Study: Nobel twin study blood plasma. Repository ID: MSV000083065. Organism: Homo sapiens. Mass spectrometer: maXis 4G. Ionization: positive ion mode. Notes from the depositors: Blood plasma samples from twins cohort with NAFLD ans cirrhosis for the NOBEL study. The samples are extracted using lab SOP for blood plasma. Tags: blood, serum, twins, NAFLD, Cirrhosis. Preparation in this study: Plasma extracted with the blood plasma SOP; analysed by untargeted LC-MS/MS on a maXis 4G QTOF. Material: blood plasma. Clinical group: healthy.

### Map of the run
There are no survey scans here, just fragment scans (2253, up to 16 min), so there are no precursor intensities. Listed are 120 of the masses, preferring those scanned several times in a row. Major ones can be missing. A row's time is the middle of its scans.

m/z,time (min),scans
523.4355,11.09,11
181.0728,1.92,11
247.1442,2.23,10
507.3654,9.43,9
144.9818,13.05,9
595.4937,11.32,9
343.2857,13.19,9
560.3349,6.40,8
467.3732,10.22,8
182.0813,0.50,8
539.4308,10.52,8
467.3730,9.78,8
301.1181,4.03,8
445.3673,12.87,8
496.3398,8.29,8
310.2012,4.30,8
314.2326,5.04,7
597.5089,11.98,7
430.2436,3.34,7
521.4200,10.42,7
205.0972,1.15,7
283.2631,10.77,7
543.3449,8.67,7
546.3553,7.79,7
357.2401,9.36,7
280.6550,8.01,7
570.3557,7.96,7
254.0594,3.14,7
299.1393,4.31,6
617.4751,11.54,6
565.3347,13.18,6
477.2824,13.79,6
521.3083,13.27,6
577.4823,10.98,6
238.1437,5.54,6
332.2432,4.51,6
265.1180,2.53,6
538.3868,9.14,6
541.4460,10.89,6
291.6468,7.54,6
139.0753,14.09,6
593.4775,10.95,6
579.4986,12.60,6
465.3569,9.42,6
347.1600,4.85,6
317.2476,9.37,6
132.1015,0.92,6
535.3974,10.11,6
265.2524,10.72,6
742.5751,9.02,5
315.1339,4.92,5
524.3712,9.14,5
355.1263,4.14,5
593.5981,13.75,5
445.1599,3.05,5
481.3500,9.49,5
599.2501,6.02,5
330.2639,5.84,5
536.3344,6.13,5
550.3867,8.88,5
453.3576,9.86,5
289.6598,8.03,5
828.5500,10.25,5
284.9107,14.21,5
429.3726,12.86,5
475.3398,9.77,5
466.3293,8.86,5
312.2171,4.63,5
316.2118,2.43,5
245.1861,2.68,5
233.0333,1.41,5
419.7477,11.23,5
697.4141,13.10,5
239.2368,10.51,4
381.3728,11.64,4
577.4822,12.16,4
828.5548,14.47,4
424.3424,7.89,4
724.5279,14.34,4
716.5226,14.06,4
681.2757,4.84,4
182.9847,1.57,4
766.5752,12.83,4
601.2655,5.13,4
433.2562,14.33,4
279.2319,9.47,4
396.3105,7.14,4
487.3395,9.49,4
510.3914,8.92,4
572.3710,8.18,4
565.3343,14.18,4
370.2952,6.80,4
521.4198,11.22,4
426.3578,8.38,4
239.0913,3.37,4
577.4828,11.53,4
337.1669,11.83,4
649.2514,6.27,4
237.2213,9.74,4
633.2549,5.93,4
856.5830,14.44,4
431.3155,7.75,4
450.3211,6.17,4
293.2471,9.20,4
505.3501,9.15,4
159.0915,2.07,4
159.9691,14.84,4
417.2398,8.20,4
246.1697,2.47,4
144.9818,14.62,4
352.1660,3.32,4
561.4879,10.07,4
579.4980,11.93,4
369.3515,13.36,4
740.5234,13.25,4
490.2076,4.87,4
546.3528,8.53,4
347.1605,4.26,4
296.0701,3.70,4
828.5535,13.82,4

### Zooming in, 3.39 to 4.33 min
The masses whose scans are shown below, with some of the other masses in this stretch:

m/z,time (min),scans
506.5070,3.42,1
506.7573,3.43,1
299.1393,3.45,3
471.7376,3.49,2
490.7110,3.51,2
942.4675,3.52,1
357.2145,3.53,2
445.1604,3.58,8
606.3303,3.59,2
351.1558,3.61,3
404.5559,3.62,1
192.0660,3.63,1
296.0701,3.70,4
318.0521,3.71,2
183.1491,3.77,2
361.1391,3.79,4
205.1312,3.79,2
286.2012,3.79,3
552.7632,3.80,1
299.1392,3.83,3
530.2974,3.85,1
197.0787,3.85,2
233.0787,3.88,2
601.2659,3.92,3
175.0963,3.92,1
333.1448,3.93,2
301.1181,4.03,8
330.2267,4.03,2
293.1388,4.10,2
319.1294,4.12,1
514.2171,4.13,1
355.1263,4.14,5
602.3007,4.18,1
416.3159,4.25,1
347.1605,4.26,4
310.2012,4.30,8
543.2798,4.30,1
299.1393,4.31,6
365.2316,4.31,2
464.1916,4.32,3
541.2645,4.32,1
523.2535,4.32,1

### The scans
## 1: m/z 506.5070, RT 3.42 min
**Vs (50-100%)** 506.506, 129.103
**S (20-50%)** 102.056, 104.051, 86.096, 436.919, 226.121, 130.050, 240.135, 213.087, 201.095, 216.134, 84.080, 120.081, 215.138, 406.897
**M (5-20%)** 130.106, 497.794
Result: Fragments with one fitting formula: 130.050 C5H8NO3+, 120.081 C8H10N+, 86.096 C5H12N+, 84.080 C5H10N+. No confident formula. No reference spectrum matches.

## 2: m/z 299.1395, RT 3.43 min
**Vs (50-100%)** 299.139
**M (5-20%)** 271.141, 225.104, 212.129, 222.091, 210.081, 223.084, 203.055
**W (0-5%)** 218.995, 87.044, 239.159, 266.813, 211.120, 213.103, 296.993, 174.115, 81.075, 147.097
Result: Composition C17H19N2O3+; not identified further. A better scan would help confirm this.

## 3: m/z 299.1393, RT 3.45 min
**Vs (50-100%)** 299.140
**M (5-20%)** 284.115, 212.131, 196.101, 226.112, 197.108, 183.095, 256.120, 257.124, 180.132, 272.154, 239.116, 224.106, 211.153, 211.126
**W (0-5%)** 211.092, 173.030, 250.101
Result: Neutral losses: C2H5NO2 to 224.106. Ion formula probably C17H19N2O3+.

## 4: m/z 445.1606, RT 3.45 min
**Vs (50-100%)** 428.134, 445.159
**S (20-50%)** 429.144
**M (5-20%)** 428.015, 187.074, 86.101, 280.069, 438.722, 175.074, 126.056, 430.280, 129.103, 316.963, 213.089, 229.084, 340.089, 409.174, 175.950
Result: Neutral losses: NH3 to 428.134. No confident formula. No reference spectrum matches.

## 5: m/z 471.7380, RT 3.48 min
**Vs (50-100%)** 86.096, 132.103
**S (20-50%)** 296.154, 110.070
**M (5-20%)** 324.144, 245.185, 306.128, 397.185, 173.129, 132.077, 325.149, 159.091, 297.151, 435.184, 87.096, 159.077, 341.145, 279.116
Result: Fragments with one fitting formula: 159.091 C10H11N2+, 86.096 C5H12N+. No confident formula. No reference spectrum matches.

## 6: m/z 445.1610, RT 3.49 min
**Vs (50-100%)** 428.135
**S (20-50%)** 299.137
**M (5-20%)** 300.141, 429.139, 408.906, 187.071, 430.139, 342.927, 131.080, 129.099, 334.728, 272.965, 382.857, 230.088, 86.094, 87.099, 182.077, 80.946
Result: No confident formula. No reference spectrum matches.

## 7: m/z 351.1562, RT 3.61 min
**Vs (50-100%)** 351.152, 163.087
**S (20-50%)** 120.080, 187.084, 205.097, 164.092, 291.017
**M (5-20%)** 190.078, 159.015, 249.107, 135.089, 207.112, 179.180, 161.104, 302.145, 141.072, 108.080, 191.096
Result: Ion formula probably C17H23N2O6+. A better scan would help confirm this.

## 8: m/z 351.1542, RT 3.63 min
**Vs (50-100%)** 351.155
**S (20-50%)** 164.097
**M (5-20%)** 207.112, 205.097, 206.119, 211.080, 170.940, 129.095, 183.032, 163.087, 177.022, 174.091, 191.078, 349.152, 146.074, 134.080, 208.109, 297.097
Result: Ion formula probably C17H23N2O6+. A better scan would help confirm this.

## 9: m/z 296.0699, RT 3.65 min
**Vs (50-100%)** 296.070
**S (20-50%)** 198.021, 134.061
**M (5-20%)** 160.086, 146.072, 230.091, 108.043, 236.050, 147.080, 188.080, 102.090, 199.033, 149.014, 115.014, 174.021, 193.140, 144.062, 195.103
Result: Best structure, with high confidence: Acetyl-sulfamethoxazole, CC(=O)Nc1ccc(S(=O)(=O)Nc2cc(C)on2)cc1 (C12H13N3O4S, [M+H]+).

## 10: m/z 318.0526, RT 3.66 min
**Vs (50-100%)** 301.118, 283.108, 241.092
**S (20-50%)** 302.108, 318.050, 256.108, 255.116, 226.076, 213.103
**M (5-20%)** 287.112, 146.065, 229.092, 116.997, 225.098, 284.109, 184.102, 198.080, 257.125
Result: Elutes with scan 9, and together they fit one molecule, C12H13N3O4S, as [M+H]+ there and [M+Na]+ here. The ion is then C12H13N3NaO4S+.

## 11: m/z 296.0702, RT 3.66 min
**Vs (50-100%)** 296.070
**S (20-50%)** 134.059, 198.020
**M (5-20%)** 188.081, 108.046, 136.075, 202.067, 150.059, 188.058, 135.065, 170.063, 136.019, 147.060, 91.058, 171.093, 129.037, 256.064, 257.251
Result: Tentatively Acetyl-sulfamethoxazole, CC(=O)Nc1ccc(S(=O)(=O)Nc2cc(C)on2)cc1 (C12H13N3O4S, [M+H]+).

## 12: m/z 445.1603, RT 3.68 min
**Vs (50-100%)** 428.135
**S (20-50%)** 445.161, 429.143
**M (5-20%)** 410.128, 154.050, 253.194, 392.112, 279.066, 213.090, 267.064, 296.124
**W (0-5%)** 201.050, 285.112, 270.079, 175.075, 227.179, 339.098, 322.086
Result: Ion formula probably C22H25N2O8+.

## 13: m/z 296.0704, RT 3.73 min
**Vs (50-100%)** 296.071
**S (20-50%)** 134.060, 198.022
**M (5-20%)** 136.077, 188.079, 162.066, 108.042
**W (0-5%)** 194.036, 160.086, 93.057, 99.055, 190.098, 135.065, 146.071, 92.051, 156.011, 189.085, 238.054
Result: Tentatively Acetyl-sulfamethoxazole, CC(=O)Nc1ccc(S(=O)(=O)Nc2cc(C)on2)cc1 (C12H13N3O4S, [M+H]+). Estimated probability 0.62.
Ranked candidates for C12H13N3O4S [M+H]+:
- Acetyl-sulfamethoxazole, CC(=O)Nc1ccc(S(=O)(=O)Nc2cc(C)on2)cc1 0.62
- not listed 0.38

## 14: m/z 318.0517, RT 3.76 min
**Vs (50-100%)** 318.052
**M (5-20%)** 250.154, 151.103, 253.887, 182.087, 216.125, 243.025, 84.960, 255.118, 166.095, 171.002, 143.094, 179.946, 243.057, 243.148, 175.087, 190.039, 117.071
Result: Comes out with scan 9, and the two masses fit one molecule, C12H13N3O4S, as [M+H]+ there and [M+Na]+ here. The ion is then C12H13N3NaO4S+.

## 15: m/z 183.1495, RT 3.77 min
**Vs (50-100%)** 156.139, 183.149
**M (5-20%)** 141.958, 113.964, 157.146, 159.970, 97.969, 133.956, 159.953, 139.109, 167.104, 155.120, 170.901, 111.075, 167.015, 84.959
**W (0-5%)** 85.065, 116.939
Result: Neutral losses: HCN to 156.139. Composition C10H19N2O+; not identified further. A better scan would help confirm this.

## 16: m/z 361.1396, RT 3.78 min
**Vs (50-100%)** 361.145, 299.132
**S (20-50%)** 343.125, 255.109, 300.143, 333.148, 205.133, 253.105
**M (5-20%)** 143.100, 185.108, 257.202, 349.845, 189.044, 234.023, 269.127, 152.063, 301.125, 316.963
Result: Neutral losses: C6H8O6 to 185.108. No confident formula. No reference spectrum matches.

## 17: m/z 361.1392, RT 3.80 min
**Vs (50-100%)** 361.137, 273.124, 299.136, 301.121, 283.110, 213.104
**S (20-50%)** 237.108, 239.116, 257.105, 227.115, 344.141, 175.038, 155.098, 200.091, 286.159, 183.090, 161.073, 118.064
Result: Ion formula probably C18H21N2O6+.

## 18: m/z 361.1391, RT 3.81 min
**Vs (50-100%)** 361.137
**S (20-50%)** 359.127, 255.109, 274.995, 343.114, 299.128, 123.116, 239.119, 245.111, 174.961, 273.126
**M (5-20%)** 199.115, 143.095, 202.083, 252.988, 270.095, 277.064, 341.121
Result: Ion formula probably C18H21N2O6+. A better scan would help confirm this.

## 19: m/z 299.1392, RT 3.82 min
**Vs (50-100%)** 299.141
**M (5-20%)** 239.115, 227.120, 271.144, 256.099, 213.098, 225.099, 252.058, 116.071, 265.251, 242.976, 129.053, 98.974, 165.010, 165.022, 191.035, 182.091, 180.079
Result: Neutral losses: CO to 271.144. Fragments with one fitting formula: 116.071 C5H10NO2+. No confident formula. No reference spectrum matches.

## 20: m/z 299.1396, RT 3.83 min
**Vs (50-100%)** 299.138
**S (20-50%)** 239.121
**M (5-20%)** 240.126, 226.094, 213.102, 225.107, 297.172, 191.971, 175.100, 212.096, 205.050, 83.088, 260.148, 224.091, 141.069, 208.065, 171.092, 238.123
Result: Ion formula probably C17H19N2O3+. A better scan would help confirm this.

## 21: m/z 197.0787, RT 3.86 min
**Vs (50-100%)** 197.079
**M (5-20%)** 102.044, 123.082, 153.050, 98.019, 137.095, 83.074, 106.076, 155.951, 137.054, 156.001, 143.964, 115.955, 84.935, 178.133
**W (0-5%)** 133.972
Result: Composition C8H14NaO4+; not identified further. This ion alone may not settle the call.

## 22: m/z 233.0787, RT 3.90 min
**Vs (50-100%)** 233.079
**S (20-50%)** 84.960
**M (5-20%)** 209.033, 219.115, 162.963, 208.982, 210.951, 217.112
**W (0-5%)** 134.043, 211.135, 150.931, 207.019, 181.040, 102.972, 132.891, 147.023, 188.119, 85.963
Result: Ion formula probably C11H14NaO4+. This ion alone may not settle the call.

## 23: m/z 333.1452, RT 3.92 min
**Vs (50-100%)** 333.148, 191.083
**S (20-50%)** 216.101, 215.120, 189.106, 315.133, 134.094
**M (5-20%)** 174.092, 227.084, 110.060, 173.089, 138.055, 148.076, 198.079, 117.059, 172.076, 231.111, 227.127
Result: Neutral losses: H2O to 315.133. Fragments with one fitting formula: 138.055 C7H8NO2+, 110.060 C6H8NO+. No confident formula. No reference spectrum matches.

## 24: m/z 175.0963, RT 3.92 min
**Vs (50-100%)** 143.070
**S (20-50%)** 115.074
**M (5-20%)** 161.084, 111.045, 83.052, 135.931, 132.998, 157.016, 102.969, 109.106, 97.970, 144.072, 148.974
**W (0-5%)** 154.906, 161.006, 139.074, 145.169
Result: Neutral losses: CH4O to 143.070, C2H4O2 to 115.074. [M+H]+ of C8H14O4, probably Dimethyl adipate, COC(=O)CCCCC(=O)OC. A better scan would help confirm this. Estimated probability 0.76.
Ranked candidates for C8H14O4 [M+H]+:
- Dimethyl adipate, COC(=O)CCCCC(=O)OC 0.76
- not listed 0.24

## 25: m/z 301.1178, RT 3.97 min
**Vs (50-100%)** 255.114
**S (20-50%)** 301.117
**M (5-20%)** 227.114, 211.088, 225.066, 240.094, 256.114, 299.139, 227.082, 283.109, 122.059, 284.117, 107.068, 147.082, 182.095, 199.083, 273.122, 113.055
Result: Likely formula C16H16N2O4 ([M+H]+, ion C16H17N2O4+).

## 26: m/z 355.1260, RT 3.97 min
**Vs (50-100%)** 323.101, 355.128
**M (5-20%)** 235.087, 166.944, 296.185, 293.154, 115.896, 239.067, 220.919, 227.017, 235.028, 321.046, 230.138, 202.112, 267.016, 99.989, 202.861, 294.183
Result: Ion formula probably C17H20N2NaO5+. A better scan would help confirm this.

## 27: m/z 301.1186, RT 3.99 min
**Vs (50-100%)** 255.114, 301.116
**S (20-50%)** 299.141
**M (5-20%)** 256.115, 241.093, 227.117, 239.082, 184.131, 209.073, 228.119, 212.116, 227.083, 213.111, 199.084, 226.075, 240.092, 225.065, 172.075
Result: Neutral losses: C2H2O3 to 227.117. Ion formula probably C16H17N2O4+.

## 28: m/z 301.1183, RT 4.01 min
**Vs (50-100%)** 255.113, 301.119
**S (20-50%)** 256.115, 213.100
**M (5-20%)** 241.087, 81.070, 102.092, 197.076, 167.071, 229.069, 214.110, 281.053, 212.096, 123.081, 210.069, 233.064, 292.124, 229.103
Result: Neutral losses: CH2O2 to 255.113. Likely formula C16H16N2O4 ([M+H]+, ion C16H17N2O4+).

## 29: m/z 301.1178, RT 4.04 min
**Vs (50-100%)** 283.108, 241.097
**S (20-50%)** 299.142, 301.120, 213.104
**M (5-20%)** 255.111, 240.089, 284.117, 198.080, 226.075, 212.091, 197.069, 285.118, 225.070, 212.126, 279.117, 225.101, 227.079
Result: Neutral losses: H2O to 283.108, CH2O2 to 255.111, C2H4O2 to 241.097. Likely formula C16H16N2O4 ([M+H]+, ion C16H17N2O4+). A better scan would help confirm this. Estimated probability 0.73.

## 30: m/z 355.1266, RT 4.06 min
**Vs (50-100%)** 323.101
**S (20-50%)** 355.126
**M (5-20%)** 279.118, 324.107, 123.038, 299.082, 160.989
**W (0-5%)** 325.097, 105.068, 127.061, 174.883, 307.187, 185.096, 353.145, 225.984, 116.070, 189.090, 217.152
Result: Composition C17H20N2NaO5+; not identified further. This ion alone may not settle the call.

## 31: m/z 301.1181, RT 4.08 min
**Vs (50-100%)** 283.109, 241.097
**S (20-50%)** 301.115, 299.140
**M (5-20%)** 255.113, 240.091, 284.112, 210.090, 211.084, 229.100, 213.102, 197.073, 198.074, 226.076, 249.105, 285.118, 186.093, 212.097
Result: Neutral losses: CH2O2 to 255.113, C2H4O2 to 241.097. Composition C16H17N2O4+; not identified further. A better scan would help confirm this.

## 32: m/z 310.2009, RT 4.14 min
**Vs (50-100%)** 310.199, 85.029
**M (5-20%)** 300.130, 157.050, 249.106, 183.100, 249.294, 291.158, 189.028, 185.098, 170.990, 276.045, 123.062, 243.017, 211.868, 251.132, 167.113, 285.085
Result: Composition C17H28NO4+; not identified further.

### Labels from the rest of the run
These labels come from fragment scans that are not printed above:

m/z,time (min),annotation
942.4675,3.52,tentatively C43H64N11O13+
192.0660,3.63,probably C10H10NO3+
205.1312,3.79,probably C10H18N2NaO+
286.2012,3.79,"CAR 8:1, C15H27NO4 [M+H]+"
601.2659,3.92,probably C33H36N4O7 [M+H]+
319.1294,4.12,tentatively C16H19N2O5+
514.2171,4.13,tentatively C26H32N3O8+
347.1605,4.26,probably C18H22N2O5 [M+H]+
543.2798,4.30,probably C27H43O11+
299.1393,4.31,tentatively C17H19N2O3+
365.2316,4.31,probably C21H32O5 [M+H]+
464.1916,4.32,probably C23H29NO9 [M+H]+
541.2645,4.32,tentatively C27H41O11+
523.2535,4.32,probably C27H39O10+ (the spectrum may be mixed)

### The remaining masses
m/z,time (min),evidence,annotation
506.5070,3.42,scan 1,unknown
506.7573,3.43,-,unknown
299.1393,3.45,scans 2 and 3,probably C17H19N2O3+
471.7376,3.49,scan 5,unknown
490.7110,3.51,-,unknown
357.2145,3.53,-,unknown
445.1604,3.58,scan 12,tentatively C22H25N2O8+
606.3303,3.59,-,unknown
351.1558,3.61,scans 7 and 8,tentatively C17H23N2O6+
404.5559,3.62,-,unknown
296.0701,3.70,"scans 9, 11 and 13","likely Acetyl-sulfamethoxazole, C12H13N3O4S [M+H]+"
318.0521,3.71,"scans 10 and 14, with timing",probably [M+Na]+ of the molecule that gives 296.0701 (likely Acetyl-sulfamethoxazole)
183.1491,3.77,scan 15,probably C10H19N2O+
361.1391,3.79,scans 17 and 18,tentatively C18H21N2O6+
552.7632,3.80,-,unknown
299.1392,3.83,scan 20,tentatively C17H19N2O3+
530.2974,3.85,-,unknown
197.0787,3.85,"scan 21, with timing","probably [M+Na]+ of the molecule that gives 175.0963 (likely Dimethyl adipate), usually a lab contaminant"
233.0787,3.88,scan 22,tentatively C11H14NaO4+
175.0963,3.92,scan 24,"likely Dimethyl adipate, C8H14O4 [M+H]+, usually a lab contaminant"
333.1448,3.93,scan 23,unknown
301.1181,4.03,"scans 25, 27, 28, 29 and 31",probably C16H16N2O4 [M+H]+
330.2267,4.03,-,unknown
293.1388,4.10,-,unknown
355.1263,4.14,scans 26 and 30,tentatively C17H20N2NaO5+
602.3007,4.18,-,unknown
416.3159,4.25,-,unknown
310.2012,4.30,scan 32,probably C17H28NO4+

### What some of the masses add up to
- At 3.70 min, 2 masses probably come from one molecule, likely Acetyl-sulfamethoxazole (C12H13N3O4S): 296.0701 [M+H]+ and 318.0521 [M+Na]+.
- At 3.92 min, 2 masses probably come from one molecule, likely Dimethyl adipate (C8H14O4), usually a lab contaminant: 175.0963 [M+H]+ and 197.0787 [M+Na]+.